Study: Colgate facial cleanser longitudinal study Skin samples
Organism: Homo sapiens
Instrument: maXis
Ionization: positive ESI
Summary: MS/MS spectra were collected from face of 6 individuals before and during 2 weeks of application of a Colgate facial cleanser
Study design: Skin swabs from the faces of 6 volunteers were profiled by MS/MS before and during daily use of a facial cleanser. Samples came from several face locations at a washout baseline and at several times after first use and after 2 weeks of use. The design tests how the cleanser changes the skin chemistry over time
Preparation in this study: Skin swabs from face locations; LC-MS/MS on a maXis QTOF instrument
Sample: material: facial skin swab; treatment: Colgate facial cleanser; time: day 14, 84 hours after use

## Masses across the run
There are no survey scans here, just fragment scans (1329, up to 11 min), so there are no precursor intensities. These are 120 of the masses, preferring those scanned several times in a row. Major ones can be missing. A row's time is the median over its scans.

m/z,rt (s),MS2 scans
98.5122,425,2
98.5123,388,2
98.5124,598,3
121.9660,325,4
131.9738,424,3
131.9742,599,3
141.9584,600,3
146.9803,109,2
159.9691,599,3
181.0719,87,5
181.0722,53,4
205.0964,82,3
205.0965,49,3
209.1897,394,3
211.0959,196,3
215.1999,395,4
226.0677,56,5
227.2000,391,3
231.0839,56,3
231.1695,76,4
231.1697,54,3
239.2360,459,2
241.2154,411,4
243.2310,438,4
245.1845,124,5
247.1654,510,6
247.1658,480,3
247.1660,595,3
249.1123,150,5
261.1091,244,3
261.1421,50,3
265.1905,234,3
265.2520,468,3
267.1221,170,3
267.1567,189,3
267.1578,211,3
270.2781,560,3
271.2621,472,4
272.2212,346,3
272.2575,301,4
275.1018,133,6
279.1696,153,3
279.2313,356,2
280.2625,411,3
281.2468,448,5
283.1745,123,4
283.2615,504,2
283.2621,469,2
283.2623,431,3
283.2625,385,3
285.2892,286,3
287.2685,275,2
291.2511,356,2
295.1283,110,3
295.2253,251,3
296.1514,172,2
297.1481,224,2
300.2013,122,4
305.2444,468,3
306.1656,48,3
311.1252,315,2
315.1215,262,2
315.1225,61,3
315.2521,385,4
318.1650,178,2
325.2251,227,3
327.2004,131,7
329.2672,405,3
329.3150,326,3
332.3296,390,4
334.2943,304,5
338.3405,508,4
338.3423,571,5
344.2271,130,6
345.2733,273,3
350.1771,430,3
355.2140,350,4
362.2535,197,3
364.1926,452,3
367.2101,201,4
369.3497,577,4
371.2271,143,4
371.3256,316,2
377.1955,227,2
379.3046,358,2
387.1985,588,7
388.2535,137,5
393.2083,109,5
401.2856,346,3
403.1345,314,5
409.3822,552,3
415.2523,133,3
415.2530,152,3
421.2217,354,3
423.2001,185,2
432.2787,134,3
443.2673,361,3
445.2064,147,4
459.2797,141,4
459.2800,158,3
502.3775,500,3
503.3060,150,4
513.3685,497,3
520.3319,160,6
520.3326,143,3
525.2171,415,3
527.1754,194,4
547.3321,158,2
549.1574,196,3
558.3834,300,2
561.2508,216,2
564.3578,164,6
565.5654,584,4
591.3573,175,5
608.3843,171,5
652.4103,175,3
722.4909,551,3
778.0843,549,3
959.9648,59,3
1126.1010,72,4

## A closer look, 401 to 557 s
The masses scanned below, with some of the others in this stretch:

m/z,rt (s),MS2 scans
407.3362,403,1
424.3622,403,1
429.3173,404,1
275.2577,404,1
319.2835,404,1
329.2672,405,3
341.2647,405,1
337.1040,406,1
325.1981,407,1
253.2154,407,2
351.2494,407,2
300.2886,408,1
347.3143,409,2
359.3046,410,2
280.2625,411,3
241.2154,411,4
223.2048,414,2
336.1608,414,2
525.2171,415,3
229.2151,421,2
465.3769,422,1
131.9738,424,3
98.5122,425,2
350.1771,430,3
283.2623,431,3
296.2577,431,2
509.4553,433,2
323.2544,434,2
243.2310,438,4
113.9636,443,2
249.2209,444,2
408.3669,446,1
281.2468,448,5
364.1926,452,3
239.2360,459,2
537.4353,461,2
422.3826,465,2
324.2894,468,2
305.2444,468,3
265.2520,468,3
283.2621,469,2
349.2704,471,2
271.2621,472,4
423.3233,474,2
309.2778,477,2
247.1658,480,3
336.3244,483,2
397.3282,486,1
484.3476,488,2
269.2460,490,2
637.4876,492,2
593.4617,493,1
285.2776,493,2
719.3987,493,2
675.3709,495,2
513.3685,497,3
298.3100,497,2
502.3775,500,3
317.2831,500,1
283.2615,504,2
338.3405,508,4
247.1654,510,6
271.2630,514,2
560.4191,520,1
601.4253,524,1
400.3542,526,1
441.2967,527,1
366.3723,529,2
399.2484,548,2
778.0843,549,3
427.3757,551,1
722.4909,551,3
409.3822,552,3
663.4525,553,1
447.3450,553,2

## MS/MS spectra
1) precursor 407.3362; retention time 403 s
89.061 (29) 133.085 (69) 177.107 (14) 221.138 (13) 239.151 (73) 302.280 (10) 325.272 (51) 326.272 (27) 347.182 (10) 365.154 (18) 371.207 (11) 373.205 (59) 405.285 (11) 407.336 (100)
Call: Composition C22H47O6+; not identified further.

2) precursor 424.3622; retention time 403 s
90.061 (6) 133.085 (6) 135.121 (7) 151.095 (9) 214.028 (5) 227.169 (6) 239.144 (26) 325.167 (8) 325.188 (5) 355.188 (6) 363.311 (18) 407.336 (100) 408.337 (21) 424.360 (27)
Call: Likely Laureth-5, CCCCCCCCCCCCOCCOCCOCCOCCOCCO or a close isomer (C22H46O6, [M+NH4]+).
Peaks: m/z 151.095 C6H15O4+ | m/z 363.311 C20H43O5+ loss of C2H7NO | m/z 407.336 C22H47O6+ loss of NH3 | m/z 424.360 C22H50NO6+ (precursor)

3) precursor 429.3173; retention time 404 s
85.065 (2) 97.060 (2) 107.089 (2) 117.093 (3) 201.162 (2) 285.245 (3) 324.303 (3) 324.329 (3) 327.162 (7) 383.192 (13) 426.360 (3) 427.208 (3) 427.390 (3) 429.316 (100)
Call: Comes out with scan 2, and the two masses fit one molecule, C22H46O6, as [M+NH4]+ there and [M+Na]+ here. So this ion is probably C22H46NaO6+.

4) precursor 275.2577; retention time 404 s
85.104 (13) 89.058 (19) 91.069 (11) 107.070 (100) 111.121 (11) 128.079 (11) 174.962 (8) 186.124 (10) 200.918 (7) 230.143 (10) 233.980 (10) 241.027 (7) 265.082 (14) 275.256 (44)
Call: Likely formula C16H34O3 ([M+H]+, ion C16H35O3+). Class: Organooxygen compounds.
Peaks: m/z 107.070 C4H11O3+ | m/z 275.256 C16H35O3+ (precursor)
Candidates for C16H34O3 [M+H]+, with the chance of each: 2-(2-dodecoxyethoxy)ethanol, CCCCCCCCCCCCOCCOCCO (0.46) | something else (0.54)

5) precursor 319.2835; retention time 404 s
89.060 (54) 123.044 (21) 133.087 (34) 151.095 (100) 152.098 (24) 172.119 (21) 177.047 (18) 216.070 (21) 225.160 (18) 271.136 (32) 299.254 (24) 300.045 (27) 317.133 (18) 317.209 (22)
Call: Likely formula C18H38O4 ([M+H]+, ion C18H39O4+).

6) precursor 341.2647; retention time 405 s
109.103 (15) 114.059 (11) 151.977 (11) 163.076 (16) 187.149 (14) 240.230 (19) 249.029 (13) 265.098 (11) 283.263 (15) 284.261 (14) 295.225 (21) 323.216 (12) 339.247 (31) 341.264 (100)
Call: Elutes with scan 5, and the two masses fit one molecule, C18H38O4, as [M+H]+ there and [M+Na]+ here. The ion is then C18H38NaO4+.

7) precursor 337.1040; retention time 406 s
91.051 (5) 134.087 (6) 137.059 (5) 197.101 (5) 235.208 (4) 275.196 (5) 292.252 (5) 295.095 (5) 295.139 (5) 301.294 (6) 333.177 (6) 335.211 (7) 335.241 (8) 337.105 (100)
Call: Ion formula probably C18H18NaO5+. This ion alone may not settle the call.

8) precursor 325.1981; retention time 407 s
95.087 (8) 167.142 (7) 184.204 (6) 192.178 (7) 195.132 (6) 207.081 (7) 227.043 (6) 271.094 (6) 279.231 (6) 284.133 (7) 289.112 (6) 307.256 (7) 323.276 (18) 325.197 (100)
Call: Composition C16H30NaO5+; not identified further. This ion alone may not settle the call.

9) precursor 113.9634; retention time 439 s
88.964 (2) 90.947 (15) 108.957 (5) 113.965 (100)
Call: Likely inorganic or metal-containing ion. A better scan would help confirm this.

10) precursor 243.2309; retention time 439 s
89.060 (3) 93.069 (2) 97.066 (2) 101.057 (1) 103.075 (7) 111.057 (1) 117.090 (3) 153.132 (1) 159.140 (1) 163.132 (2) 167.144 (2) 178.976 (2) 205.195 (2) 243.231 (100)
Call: Likely formula C15H30O2 ([M+H]+, ion C15H31O2+).

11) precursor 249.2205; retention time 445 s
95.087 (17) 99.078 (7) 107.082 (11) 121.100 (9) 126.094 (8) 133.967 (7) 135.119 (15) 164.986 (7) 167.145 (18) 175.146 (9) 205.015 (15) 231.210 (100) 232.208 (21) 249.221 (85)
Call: Likely formula C17H28O ([M+H]+, ion C17H29O+).
Peaks: m/z 231.210 C17H27+ loss of H2O | m/z 249.221 C17H29O+ (precursor)
Candidates for C17H28O [M+H]+, with the chance of each: sterol, OC1CCC2C(CCC3C4CCCC4CCC23)C1 (0.19) | CC12CCCC(O)(C1)C1CC3(CCCC3)C1CC2 (0.17) | something else (0.64)

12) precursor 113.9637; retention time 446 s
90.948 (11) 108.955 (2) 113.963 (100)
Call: Likely inorganic or metal-containing ion.

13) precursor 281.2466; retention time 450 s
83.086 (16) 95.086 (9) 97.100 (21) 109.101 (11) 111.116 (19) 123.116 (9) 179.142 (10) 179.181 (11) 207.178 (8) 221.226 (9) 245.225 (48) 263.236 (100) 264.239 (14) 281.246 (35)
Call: Likely formula C18H32O2 ([M+H]+, ion C18H33O2+). Class: Fatty Acyls.
Peaks: m/z 83.086 C6H11+ | m/z 95.086 C7H11+ | m/z 97.100 C7H13+ | m/z 109.101 C8H13+ | m/z 111.116 C8H15+ | m/z 123.116 C9H15+ | m/z 179.142 C12H19O+ | m/z 179.181 C13H23+ | m/z 221.226 C16H29+ loss of C2H4O2 | m/z 245.225 C18H29+ loss of 2 H2O | m/z 263.236 C18H31O+ loss of H2O | m/z 281.246 C18H33O2+ (precursor)

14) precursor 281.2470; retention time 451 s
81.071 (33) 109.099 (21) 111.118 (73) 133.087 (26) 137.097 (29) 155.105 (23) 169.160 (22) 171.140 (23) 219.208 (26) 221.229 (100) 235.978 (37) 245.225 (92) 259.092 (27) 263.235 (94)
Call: Composition C18H33O2+; not identified further.

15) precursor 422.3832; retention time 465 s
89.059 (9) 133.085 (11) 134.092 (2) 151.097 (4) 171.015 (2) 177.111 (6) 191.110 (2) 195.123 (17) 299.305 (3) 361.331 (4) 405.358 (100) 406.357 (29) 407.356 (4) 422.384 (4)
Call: Tentatively 2-[2-[2-(2-pentadecoxyethoxy)ethoxy]ethoxy]ethanol, CCCCCCCCCCCCCCCOCCOCCOCCOCCO or a related isomer (C23H48O5, [M+NH4]+). Class: Organooxygen compounds.
Peaks: m/z 195.123 C8H19O5+ | m/z 361.331 C21H45O4+ loss of C2H7NO | m/z 405.358 C23H49O5+ loss of NH3 | m/z 422.384 C23H52NO5+ (precursor)

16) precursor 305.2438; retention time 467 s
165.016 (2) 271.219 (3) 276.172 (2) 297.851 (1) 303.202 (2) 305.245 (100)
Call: Composition C18H34NaO2+; not identified further. This ion alone may not settle the call.

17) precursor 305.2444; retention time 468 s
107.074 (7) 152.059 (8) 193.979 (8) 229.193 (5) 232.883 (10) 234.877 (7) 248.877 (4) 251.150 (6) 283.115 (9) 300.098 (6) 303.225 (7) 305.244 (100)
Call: Ion formula probably C20H33O2+. A better scan would help confirm this.

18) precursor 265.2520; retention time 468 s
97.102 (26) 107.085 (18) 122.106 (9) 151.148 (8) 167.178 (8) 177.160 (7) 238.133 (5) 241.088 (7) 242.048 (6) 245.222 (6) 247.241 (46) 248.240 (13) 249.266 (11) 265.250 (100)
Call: Losses from the precursor: H2O to 247.241. Formula candidates: C18H33O+ 0.94. If C18H33O+: peaks explained: 247.241 C18H31+, 167.178 C12H23+, 151.148 C11H19+, 107.085 C8H11+, 97.102 C7H13+.

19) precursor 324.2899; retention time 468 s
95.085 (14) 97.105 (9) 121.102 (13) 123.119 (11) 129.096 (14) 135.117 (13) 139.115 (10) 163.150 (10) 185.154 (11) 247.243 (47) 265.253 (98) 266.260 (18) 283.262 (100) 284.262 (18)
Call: Ion formula probably C20H38NO2+.
Peaks: m/z 95.085 C7H11+ | m/z 121.102 C9H13+ | m/z 135.117 C10H15+ | m/z 185.154 C11H21O2+ | m/z 247.243 C18H31+ loss of C2H7NO2 | m/z 265.253 C18H33O+ loss of C2H5NO | m/z 283.262 C18H35O2+ loss of C2H3N

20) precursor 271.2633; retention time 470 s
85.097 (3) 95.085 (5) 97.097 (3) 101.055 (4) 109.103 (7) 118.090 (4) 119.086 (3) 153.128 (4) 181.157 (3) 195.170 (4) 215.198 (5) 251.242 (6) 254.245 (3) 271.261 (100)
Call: Likely formula C17H34O2 ([M+H]+, ion C17H35O2+).

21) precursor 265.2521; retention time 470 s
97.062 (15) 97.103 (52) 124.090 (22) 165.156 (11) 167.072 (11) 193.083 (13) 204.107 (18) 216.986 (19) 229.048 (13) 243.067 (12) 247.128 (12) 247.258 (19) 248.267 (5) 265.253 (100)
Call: Composition C18H33O+; not identified further. A better scan would help confirm this. Much of the strong signal is not assigned to this ion.

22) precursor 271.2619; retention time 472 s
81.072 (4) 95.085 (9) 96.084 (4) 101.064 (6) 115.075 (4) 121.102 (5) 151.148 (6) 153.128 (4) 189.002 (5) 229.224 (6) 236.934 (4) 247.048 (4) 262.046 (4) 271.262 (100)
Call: Composition C17H35O2+; not identified further. A better scan would help confirm this.

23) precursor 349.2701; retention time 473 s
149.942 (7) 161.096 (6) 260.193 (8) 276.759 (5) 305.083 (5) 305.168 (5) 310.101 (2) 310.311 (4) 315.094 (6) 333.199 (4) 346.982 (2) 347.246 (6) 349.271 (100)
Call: Ion formula probably C22H37O3+. A better scan would help confirm this.

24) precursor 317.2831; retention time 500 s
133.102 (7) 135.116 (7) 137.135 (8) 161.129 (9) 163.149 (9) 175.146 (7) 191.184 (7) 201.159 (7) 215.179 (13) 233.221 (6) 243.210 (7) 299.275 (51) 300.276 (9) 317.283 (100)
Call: Composition C22H37O+; not identified further.
Peaks: m/z 135.116 C10H15+ | m/z 163.149 C12H19+ | m/z 215.179 C16H23+ | m/z 243.210 C18H27+ loss of C4H10O | m/z 299.275 C22H35+ loss of H2O | m/z 317.283 C22H37O+ (precursor)
Candidates for C22H36O [M+H]+, with the chance of each: 20-Methylpregn-5-en-3beta-ol, CC(C)C1CCC2C3CC=C4CC(O)CCC4(C)C3CCC12C (0.06) | C=C(C)C1CCC2C3CCC4CC(C)(O)CCC4C3CCC12C (0.05) | CCC1C(C)CC2C3CC=C4CC(O)CCC4(C)C3CCC12C (0.05) | CC12CCC(O)CC1CCC1C2CCC23CCCCC2CCC13 (0.04) | something else (0.80)

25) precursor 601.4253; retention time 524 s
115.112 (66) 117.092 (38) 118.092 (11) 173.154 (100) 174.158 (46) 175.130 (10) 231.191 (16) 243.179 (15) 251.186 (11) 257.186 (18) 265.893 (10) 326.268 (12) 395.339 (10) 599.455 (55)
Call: Small ions: 173.154 C10H21O2+, 117.092 C6H13O2+.

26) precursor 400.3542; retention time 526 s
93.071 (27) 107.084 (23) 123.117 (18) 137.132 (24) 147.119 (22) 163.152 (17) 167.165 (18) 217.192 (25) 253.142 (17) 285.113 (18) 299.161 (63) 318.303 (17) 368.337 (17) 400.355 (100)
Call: Ion formula probably C27H46NO+. A better scan would help confirm this.

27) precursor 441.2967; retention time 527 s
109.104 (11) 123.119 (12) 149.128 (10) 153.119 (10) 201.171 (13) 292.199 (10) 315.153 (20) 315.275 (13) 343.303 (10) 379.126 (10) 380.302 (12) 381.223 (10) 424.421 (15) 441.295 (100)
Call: Composition C26H42NaO4+; not identified further. This ion alone may not settle the call.

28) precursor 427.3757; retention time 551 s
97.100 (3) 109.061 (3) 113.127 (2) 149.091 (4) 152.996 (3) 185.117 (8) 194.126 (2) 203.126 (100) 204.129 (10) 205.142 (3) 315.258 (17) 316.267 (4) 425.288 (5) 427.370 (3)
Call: Composition C26H51O4+; not identified further. Class: Fatty Acyls.
Peaks: m/z 185.117 C10H17O3+ | m/z 203.126 C10H19O4+

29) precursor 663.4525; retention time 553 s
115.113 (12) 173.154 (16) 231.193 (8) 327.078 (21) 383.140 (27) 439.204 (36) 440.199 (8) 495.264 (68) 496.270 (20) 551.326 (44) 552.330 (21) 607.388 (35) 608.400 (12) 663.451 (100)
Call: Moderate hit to Tris(2,4-di-tert-butylphenyl)phosphate, CC(C)(C)c1ccc(OP(=O)(Oc2ccc(C(C)(C)C)cc2C(C)(C)C)Oc2ccc(C(C)(C)C)cc2C(C)(C)C)c(C(C)(C)C)c1; C42H63O4P as [M+H]+. The formula is firmer than the structure.
Peaks: m/z 383.140 C22H24O4P+ | m/z 439.204 C26H32O4P+ | m/z 495.264 C30H40O4P+ | m/z 551.326 C34H48O4P+ | m/z 607.388 C38H56O4P+ loss of C4H8 | m/z 663.451 C42H64O4P+ (precursor)

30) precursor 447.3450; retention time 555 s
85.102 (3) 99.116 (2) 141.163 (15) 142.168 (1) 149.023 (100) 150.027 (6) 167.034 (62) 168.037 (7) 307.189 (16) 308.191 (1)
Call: Likely formula C28H46O4 ([M+H]+, ion C28H47O4+). Class: Benzene and substituted derivatives.
Peaks: m/z 141.163 C10H21+ | m/z 149.023 C8H5O3+ | m/z 167.034 C8H7O4+ | m/z 307.189 C18H27O4+
Candidates for C28H46O4 [M+H]+, with the chance of each: bis(3-ethyl-2-methylheptan-2-yl) benzene-1,2-dicarboxylate, CCCCC(CC)C(C)(C)OC(=O)c1ccccc1C(=O)OC(C)(C)C(CC)CCCC (0.07) | bis(2-propylheptyl) benzene-1,2-dicarboxylate, CCCCCC(CCC)COC(=O)c1ccccc1C(=O)OCC(CCC)CCCCC (0.06) | CC(CCC(=O)OC(C)(C)C)C1CCC2C3C(O)CC4CC(=O)CCC4(C)C3CCC12C (0.05) | something else (0.82)

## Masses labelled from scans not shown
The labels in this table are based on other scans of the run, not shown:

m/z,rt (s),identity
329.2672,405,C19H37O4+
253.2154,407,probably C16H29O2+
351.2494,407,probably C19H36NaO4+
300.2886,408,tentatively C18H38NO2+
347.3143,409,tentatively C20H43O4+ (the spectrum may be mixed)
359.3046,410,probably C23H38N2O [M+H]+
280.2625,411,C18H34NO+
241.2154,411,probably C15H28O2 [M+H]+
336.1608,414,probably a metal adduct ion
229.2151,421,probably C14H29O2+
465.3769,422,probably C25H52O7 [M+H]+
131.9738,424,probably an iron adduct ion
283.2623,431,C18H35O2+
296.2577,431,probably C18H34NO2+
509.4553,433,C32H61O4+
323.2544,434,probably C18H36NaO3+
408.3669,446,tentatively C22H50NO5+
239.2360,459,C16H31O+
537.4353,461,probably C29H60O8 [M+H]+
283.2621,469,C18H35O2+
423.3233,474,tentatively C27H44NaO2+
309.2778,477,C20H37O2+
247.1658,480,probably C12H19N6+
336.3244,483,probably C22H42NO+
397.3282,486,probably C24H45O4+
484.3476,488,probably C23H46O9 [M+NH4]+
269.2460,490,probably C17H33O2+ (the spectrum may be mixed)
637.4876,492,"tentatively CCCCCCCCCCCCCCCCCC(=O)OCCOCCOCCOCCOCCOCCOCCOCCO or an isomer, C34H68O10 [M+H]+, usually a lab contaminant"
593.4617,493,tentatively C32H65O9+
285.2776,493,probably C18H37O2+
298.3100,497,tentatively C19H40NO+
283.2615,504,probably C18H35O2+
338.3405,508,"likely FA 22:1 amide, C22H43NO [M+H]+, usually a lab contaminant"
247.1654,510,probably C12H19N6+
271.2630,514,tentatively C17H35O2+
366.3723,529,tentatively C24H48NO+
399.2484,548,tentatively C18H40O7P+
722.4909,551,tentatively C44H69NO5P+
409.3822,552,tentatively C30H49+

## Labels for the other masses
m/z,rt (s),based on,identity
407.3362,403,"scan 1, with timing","probably [M+H]+ of the molecule that gives 424.3622 (likely Laureth-5 or an isomer), usually a lab contaminant"
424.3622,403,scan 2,"likely Laureth-5 or an isomer, C22H46O6 [M+NH4]+, usually a lab contaminant"
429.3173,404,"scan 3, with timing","probably [M+Na]+ of the molecule that gives 424.3622 (likely Laureth-5 or an isomer), usually a lab contaminant"
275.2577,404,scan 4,"probably C16H34O3 [M+H]+, in a PEG-type series, so probably a contaminant"
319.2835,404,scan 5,"probably C18H38O4 [M+H]+, in a PEG-type series, so probably a contaminant"
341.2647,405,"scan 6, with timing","probably [M+Na]+ of the molecule that gives 319.2835 (C18H38O4), in a PEG-type series, so probably a contaminant"
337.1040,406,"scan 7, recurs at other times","tentatively C18H18NaO5+ (perhaps background, or a peak's tail)"
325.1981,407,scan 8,probably C16H30NaO5+
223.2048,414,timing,probably [M+H-H2O]+ of the molecule that gives 241.2154 (C15H28O2)
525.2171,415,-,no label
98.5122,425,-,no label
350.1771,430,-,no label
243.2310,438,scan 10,probably C15H30O2 [M+H]+
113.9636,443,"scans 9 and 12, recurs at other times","probably an inorganic or metal-containing ion (perhaps background, or a peak's tail)"
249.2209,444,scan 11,probably C17H28O [M+H]+
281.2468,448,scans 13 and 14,probably C18H32O2 [M+H]+
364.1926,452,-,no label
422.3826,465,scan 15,"tentatively 2-[2-[2-(2-pentadecoxyethoxy)ethoxy]ethoxy]ethanol or an isomer, C23H48O5 [M+NH4]+, usually a lab contaminant"
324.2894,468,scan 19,tentatively C20H38NO2+
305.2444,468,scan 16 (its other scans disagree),probably C18H34NaO2+
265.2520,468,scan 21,probably C18H33O+ (the spectrum may be mixed)
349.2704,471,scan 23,tentatively C22H37O3+
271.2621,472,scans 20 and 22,probably C17H34O2 [M+H]+
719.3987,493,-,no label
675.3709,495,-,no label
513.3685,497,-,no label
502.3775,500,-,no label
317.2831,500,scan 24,C22H37O+
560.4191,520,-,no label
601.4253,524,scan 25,no label
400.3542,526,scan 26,tentatively C27H46NO+
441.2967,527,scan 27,probably C26H42NaO4+
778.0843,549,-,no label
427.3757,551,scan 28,C26H51O4+
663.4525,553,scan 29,"tentatively Tris(2,4-di-tert-butylphenyl)phosphate or an isomer, C42H63O4P [M+H]+, usually a lab contaminant"
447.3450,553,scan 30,probably C28H46O4 [M+H]+

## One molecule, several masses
- At 403 s, 3 masses probably come from one molecule, likely Laureth-5 or an isomer (C22H46O6), usually a lab contaminant: 424.3622 [M+NH4]+, 407.3362 [M+H]+ and 429.3173 [M+Na]+.
- At 404 s, 2 masses probably come from one molecule, C18H38O4, in a PEG-type series, so probably a contaminant: 319.2835 [M+H]+ and 341.2647 [M+Na]+.
- At 411 s, 2 masses probably come from one molecule, C15H28O2: 241.2154 [M+H]+ and 223.2048 [M+H-H2O]+.